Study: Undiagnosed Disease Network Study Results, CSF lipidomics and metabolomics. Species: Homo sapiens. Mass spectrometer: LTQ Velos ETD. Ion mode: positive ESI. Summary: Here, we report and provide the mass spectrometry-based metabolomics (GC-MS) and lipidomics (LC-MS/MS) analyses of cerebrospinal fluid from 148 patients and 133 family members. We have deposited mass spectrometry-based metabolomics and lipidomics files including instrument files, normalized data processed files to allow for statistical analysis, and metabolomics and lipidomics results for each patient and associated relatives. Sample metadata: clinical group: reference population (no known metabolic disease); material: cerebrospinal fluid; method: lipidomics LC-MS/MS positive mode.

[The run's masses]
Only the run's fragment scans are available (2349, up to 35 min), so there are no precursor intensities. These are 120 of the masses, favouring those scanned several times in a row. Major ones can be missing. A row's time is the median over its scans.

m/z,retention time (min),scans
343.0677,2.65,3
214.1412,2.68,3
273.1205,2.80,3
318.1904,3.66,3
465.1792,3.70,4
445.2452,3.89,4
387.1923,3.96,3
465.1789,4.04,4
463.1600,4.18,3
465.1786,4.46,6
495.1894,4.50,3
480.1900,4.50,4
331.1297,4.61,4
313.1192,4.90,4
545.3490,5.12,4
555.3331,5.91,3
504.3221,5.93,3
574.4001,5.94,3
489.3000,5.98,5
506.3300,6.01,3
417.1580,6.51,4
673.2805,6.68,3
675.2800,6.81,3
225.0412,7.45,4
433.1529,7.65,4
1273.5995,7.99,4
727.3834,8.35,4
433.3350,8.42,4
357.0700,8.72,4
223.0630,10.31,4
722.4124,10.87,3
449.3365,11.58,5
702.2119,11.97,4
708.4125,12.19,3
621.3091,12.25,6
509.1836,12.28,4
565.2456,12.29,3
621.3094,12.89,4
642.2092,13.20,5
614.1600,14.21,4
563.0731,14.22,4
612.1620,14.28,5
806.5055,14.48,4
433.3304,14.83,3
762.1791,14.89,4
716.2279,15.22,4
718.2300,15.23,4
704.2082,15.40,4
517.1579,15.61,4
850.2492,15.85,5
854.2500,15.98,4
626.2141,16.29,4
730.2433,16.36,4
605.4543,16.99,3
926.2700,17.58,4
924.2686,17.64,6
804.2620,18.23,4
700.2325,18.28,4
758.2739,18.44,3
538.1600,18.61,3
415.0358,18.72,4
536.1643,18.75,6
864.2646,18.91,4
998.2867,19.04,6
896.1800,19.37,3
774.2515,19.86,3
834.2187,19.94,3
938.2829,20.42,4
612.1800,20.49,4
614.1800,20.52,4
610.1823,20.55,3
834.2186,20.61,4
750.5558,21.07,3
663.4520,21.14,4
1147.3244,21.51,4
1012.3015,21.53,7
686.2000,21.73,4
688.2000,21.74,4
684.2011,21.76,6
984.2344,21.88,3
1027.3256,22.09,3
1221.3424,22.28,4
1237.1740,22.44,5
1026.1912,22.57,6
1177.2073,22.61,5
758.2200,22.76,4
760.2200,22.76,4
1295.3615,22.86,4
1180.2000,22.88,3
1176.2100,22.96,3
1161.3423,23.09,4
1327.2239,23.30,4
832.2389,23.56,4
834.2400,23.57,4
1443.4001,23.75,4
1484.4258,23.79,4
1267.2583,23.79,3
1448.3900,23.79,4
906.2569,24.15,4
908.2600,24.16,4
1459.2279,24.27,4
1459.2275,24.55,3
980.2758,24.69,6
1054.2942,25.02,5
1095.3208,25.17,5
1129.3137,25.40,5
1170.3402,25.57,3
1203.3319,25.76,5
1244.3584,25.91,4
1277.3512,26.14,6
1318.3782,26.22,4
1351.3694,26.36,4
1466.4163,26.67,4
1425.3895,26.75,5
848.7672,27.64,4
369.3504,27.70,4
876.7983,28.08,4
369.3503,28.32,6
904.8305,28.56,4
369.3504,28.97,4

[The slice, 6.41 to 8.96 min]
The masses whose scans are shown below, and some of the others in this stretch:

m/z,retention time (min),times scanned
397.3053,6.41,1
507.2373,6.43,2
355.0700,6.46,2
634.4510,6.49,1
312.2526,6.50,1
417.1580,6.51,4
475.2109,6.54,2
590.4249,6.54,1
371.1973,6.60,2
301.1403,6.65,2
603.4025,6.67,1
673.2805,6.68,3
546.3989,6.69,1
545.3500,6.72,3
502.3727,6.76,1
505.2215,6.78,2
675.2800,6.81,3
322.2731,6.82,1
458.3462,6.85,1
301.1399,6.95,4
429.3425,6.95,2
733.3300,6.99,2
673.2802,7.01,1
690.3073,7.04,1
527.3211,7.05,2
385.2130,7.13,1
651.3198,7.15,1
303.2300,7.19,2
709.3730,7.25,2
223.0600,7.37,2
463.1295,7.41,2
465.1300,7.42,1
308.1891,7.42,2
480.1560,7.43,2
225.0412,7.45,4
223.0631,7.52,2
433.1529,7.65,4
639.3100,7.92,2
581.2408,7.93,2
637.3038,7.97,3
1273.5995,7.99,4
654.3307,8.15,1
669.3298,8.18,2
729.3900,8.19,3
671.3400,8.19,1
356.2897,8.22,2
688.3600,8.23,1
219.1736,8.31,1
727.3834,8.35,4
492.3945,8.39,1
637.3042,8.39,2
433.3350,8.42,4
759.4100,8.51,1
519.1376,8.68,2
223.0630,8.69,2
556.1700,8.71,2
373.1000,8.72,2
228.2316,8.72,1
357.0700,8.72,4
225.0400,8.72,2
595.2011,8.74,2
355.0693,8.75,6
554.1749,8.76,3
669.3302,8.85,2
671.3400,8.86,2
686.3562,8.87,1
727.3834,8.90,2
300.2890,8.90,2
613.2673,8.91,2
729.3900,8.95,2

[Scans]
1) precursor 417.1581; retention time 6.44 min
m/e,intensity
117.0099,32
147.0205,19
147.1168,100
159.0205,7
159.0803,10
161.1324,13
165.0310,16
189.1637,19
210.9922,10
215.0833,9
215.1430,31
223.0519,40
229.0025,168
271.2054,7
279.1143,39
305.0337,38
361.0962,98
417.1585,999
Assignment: Tentatively CC(C)(C)c1ccc(OP2OCC3(COP(O)OC3)CO2)c(C(C)(C)C)c1 (C19H30O6P2, [M+H]+).
Possible structures for C19H30O6P2 [M+H]+ (probability): CC(C)(C)c1ccc(OP2OCC3(COP(O)OC3)CO2)c(C(C)(C)C)c1: 0.58; none of these: 0.42
Annotated peaks: 417.1585: precursor; 361.0962: C15H23O6P2+; 305.0337: C11H15O6P2+; 279.1143: C15H20O3P+; 229.0025: C5H11O6P2+; 223.0519: C11H12O3P+; 215.1430: C15H19O+; 215.0833: C10H16O3P+; 210.9922: C5H9O5P2+; 189.1637: C14H21+; 161.1324: C12H17+; 159.0803: C11H11O+; 159.0205: C6H8O3P+; 147.1168: C11H15+; 147.0205: C5H8O3P+

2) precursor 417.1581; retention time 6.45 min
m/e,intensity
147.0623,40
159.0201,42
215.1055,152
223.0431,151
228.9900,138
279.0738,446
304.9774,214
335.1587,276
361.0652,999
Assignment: Tentative composition C19H31O6P2+. A better scan would help confirm this. Some main peaks are unassigned, so the spectrum may be mixed.

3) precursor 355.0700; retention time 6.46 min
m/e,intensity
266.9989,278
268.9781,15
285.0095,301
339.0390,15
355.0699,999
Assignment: Reads as siloxane background ion.

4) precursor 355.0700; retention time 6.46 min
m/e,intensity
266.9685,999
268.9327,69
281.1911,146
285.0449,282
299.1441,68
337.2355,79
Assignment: Reads as siloxane background ion. A better scan would help confirm this.

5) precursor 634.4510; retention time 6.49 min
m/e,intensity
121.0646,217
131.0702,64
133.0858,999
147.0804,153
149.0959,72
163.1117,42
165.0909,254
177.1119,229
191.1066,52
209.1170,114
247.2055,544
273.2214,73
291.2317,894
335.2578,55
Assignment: Tentatively Nonoxynol-9, CCCCCCCCCc1ccc(OCCOCCOCCOCCOCCOCCOCCOCCOCCO)cc1 (C33H60O10, [M+NH4]+). Likely class: Phenol ethers.
Possible structures for C33H60O10 [M+NH4]+ (probability): Nonoxynol-9, CCCCCCCCCc1ccc(OCCOCCOCCOCCOCCOCCOCCOCCOCCO)cc1: 0.52; CCC(C)CCC(CC)c1ccc(OCCOCCOCCOCCOCCOCCOCCOCCOCCO)cc1: 0.07; CCC(C)CC(C)(CC)c1ccc(OCCOCCOCCOCCOCCOCCOCCOCCOCCO)cc1: 0.06; CCCCCCC(C)(C)c1ccc(OCCOCCOCCOCCOCCOCCOCCOCCOCCO)cc1: 0.05; none of these: 0.30
Annotated peaks: 335.2578: C21H35O3+; 291.2317: C19H31O2+; 273.2214: C19H29O+; 247.2055: C17H27O+; 209.1170: C12H17O3+; 191.1066: C12H15O2+; 177.1119: C8H17O4+; 165.0909: C10H13O2+; 163.1117: C11H15O+; 149.0959: C10H13O+; 147.0804: C10H11O+; 133.0858: C6H13O3+; 131.0702: C6H11O3+; 121.0646: C8H9O+

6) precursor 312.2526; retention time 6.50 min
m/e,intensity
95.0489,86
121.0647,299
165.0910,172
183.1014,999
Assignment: Tentatively NP-40, CC(C)(C)CC(C)(C)c1ccc(OCCOCCO)cc1 (C18H30O3, [M+NH4]+).
Possible structures for C18H30O3 [M+NH4]+ (probability): NP-40, CC(C)(C)CC(C)(C)c1ccc(OCCOCCO)cc1: 0.50; none of these: 0.50
Annotated peaks: 183.1014: C10H15O3+; 165.0910: C10H13O2+; 121.0647: C8H9O+; 95.0489: C6H7O+

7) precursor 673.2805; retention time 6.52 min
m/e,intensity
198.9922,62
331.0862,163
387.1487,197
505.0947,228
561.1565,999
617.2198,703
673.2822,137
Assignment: Precursor loses C4H8 to 617.2198. Candidate ion formulas, none certain: C33H46NaO13+ 0.57. If right, neutral C33H46O13, [M+Na]+. Assuming C33H46NaO13+: assigned ions: 617.2198 C29H38NaO13+, 561.1565 C25H30NaO13+, 505.0947 C21H22NaO13+, 387.1487 C14H27O12+, 331.0862 C10H19O12+. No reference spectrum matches.

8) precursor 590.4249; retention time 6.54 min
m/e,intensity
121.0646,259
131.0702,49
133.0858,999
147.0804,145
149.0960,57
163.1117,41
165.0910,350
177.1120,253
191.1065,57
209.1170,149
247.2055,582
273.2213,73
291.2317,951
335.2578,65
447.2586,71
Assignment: [M+NH4]+ of C31H56O9; a weak lead is CCCCCCCCCc1ccc(OCCOCCOCCOCCOCCOCCOCCOCCO)cc1 or something close to it.
Possible structures for C31H56O9 [M+NH4]+ (probability): CCCCCCCCCc1ccc(OCCOCCOCCOCCOCCOCCOCCOCCO)cc1: 0.32; CCCCCCC(C)(C)c1ccc(OCCOCCOCCOCCOCCOCCOCCOCCO)cc1: 0.06; CCC(C)CCC(CC)c1ccc(OCCOCCOCCOCCOCCOCCOCCOCCO)cc1: 0.04; CCCCC(CCCC)c1ccc(OCCOCCOCCOCCOCCOCCOCCOCCO)cc1: 0.04; CCCCCC(C)(CC)c1ccc(OCCOCCOCCOCCOCCOCCOCCOCCO)cc1: 0.03; none of these: 0.51
Annotated peaks: 447.2586: C22H39O9+; 291.2317: C19H31O2+; 273.2213: C19H29O+; 247.2055: C17H27O+; 209.1170: C12H17O3+; 191.1065: C12H15O2+; 165.0910: C10H13O2+; 163.1117: C11H15O+; 149.0960: C10H13O+; 147.0804: C10H11O+; 131.0702: C6H11O3+; 121.0646: C8H9O+

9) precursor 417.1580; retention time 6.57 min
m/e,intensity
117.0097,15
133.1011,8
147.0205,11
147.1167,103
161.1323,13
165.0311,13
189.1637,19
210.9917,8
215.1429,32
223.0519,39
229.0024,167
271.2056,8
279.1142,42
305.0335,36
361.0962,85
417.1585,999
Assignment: Tentatively CC(C)(C)c1ccc(OP2OCC3(COP(O)OC3)CO2)c(C(C)(C)C)c1 (C19H30O6P2, [M+H]+).
Possible structures for C19H30O6P2 [M+H]+ (probability): CC(C)(C)c1ccc(OP2OCC3(COP(O)OC3)CO2)c(C(C)(C)C)c1: 0.58; none of these: 0.42
Annotated peaks: 417.1585: precursor; 361.0962: C15H23O6P2+; 305.0335: C11H15O6P2+; 279.1142: C15H20O3P+; 229.0024: C5H11O6P2+; 223.0519: C11H12O3P+; 215.1429: C15H19O+; 210.9917: C5H9O5P2+; 189.1637: C14H21+; 161.1323: C12H17+; 147.1167: C11H15+; 147.0205: C5H8O3P+; 133.1011: C10H13+

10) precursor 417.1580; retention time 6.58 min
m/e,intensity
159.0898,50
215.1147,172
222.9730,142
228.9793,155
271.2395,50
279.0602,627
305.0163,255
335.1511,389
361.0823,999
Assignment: Tentative composition C19H31O6P2+. A better scan would help confirm this. Some main peaks are unassigned, so the spectrum may be mixed.

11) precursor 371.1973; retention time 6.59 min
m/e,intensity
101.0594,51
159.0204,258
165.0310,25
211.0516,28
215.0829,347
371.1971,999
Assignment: Reads as metal adduct ion.

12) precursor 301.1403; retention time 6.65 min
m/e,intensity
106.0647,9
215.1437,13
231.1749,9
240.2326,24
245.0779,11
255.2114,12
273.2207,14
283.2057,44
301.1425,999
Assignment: Precursor loses C4H8 to 245.0779. Fragments with one fitting formula: 106.0647 C7H8N+. No confident formula. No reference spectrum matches.

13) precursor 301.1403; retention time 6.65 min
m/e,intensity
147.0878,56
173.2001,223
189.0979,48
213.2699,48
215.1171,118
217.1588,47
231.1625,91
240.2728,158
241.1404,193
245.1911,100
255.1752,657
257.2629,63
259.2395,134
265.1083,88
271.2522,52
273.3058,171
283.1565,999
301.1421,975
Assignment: Tentative composition C16H22NaO4+. Another ion of the same compound would help confirm this.

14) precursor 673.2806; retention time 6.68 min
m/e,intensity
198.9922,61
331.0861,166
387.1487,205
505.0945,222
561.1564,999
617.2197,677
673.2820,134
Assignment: Precursor loses C4H8 to 617.2197. Candidate ion formulas, none certain: C33H46NaO13+ 0.61. If right, neutral C33H46O13, [M+Na]+. Assuming C33H46NaO13+: assigned ions: 617.2197 C29H38NaO13+, 561.1564 C25H30NaO13+, 505.0945 C21H22NaO13+, 387.1487 C14H27O12+, 331.0861 C10H19O12+. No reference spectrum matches.

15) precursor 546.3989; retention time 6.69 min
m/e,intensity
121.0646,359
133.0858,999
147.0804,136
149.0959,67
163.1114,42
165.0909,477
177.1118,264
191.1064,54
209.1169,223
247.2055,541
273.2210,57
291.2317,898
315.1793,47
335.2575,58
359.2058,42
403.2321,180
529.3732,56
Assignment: [M+NH4]+ of C29H52O8; a weak lead is CCCCCCCCCc1ccc(OCCOCCOCCOCCOCCOCCOCCO)cc1 or something close to it.
Possible structures for C29H52O8 [M+NH4]+ (probability): CCCCCCCCCc1ccc(OCCOCCOCCOCCOCCOCCOCCO)cc1: 0.21; CCCCCCC(C)(C)c1ccc(OCCOCCOCCOCCOCCOCCOCCO)cc1: 0.17; none of these: 0.62
Annotated peaks: 529.3732: C29H53O8+; 403.2321: C20H35O8+; 359.2058: C18H31O7+; 315.1793: C16H27O6+; 291.2317: C19H31O2+; 273.2210: C19H29O+; 247.2055: C17H27O+; 209.1169: C12H17O3+; 191.1064: C12H15O2+; 165.0909: C10H13O2+; 163.1114: C11H15O+; 149.0959: C10H13O+; 147.0804: C10H11O+; 121.0646: C8H9O+

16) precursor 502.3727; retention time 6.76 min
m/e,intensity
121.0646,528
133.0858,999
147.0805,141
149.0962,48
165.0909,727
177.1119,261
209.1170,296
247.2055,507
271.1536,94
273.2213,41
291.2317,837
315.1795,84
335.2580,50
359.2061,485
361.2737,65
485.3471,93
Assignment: [M+NH4]+ of C27H48O7; a weak lead is CCCCCCCCCc1ccc(OCCOCCOCCOCCOCCOCCO)cc1 or something close to it. Likely class: Benzene and substituted derivatives.
Possible structures for C27H48O7 [M+NH4]+ (probability): CCCCCCCCCc1ccc(OCCOCCOCCOCCOCCOCCO)cc1: 0.37; CCCCCCC(C)(C)c1ccc(OCCOCCOCCOCCOCCOCCO)cc1: 0.29; CCC(C)CCC(CC)c1ccc(OCCOCCOCCOCCOCCOCCO)cc1: 0.04; none of these: 0.30
Annotated peaks: 485.3471: C27H49O7+; 359.2061: C18H31O7+; 315.1795: C16H27O6+; 273.2213: C19H29O+; 271.1536: C14H23O5+; 247.2055: C17H27O+; 209.1170: C12H17O3+; 165.0909: C10H13O2+; 149.0962: C10H13O+; 147.0805: C10H11O+; 121.0646: C8H9O+

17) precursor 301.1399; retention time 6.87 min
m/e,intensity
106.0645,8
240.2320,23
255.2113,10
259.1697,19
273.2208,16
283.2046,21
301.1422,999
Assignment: The ion is C16H22NaO4+. Another ion of the same compound would help confirm this.

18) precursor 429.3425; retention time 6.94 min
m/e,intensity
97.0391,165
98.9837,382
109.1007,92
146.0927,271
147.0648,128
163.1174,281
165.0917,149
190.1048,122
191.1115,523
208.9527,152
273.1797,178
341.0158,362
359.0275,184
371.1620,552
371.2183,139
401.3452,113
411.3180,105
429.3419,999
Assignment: Fragments with one fitting formula: 147.0648 C6H11O4+, 146.0927 C5H12N3O2+, 109.1007 C8H13+, 97.0391 C4H5N2O+. No confident formula. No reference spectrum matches.

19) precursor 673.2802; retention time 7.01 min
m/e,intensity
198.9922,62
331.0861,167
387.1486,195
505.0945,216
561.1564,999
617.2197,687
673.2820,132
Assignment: Precursor loses C4H8 to 617.2197. Candidate ion formulas, none certain: C33H46NaO13+ 0.28. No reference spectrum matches.

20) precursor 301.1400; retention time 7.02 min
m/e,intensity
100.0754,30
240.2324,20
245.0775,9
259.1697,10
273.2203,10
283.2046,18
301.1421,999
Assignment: The ion is C16H22NaO4+. Another ion of the same compound would help confirm this.

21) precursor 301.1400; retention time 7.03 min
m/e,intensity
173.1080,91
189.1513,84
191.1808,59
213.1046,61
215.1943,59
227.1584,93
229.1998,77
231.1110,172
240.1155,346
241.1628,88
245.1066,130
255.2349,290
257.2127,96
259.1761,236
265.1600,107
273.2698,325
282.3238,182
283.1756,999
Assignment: Tentative composition C16H22NaO4+. Another ion of the same compound would help confirm this.

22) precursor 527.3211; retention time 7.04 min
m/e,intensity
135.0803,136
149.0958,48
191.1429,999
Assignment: Fragments with one fitting formula: 135.0803 C9H11O+. Candidate ion formulas, none certain: C28H47O9+ 0.36. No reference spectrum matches.

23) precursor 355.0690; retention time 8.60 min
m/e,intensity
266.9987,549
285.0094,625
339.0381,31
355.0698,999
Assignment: Reads as siloxane background ion.

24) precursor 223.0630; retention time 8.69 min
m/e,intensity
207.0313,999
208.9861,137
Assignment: Reads as siloxane background ion. A better scan would help confirm this.

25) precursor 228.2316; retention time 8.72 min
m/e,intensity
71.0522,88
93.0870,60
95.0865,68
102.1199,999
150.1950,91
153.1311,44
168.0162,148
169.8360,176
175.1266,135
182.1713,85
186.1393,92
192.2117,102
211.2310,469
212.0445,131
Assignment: Tentative composition C14H30NO+. A better scan would help confirm this.

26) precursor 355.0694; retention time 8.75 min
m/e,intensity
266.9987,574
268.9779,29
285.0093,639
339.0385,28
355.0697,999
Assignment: Reads as siloxane background ion.

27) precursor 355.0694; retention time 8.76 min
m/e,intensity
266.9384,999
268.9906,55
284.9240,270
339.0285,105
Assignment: Reads as siloxane background ion. A better scan would help confirm this.

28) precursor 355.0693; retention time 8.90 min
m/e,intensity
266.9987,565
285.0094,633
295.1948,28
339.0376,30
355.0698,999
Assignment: Reads as siloxane background ion.

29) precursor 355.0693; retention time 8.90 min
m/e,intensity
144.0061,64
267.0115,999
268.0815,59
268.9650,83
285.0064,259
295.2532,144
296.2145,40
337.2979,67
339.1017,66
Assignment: Reads as siloxane background ion. A better scan would help confirm this.

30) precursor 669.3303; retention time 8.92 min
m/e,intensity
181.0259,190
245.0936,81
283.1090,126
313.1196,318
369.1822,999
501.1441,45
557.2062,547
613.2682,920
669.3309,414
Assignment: Precursor loses C4H8 to 613.2682. Candidate ion formulas, none certain: C34H55O9P2+ 0.14. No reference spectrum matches.

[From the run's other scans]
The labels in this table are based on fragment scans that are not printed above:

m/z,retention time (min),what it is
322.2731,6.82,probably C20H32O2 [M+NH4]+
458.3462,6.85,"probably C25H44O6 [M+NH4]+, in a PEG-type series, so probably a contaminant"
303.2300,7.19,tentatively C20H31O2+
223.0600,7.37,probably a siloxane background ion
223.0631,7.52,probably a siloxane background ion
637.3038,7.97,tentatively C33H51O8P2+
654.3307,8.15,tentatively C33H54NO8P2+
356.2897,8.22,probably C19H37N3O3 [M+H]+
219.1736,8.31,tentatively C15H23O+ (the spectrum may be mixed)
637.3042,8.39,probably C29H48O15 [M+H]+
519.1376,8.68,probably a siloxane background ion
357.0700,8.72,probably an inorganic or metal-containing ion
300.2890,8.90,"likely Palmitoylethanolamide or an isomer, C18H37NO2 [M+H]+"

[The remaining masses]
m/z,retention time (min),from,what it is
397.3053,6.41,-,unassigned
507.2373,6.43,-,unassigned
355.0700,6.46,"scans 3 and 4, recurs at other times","probably a siloxane background ion (perhaps background, or a peak's tail)"
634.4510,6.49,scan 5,"tentatively Nonoxynol-9, C33H60O10 [M+NH4]+, usually a lab contaminant"
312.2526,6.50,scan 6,"tentatively NP-40, C18H30O3 [M+NH4]+, usually a lab contaminant"
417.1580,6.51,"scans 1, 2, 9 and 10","tentatively CC(C)(C)c1ccc(OP2OCC3(COP(O)OC3)CO2)c(C(C)(C)C)c1, C19H30O6P2 [M+H]+, usually a lab contaminant"
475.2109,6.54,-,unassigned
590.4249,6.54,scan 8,"tentatively CCCCCCCCCc1ccc(OCCOCCOCCOCCOCCOCCOCCOCCO)cc1 or an isomer, C31H56O9 [M+NH4]+, usually a lab contaminant"
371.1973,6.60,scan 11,probably a metal adduct ion
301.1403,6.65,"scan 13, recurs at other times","tentatively C16H22NaO4+ (perhaps background, or a peak's tail)"
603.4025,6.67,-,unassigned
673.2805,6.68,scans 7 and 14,unassigned
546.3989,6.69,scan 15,"tentatively CCCCCCCCCc1ccc(OCCOCCOCCOCCOCCOCCOCCO)cc1 or an isomer, C29H52O8 [M+NH4]+, usually a lab contaminant"
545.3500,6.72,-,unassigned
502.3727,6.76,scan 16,"tentatively CCCCCCCCCc1ccc(OCCOCCOCCOCCOCCOCCO)cc1 or an isomer, C27H48O7 [M+NH4]+, usually a lab contaminant"
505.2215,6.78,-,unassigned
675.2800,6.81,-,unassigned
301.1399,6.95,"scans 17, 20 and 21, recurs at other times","probably C16H22NaO4+ (perhaps background, or a peak's tail)"
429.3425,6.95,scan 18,unassigned
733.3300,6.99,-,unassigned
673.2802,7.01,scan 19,unassigned
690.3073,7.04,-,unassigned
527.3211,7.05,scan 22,unassigned
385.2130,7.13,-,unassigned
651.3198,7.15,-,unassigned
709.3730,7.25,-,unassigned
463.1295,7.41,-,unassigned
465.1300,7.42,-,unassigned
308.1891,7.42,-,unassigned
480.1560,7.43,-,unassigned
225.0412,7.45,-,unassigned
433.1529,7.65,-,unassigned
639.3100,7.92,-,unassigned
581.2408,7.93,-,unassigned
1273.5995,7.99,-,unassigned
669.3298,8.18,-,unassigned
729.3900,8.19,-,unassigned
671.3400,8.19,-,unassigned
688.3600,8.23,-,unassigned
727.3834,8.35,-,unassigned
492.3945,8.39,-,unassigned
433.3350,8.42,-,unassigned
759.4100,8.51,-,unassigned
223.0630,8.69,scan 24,probably a siloxane background ion
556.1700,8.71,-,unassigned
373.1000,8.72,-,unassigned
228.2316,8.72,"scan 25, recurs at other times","tentatively C14H30NO+ (perhaps background, or a peak's tail)"
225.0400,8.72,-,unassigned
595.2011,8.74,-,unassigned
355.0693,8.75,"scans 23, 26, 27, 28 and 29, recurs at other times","probably a siloxane background ion (perhaps background, or a peak's tail)"
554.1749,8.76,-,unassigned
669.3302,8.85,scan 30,unassigned
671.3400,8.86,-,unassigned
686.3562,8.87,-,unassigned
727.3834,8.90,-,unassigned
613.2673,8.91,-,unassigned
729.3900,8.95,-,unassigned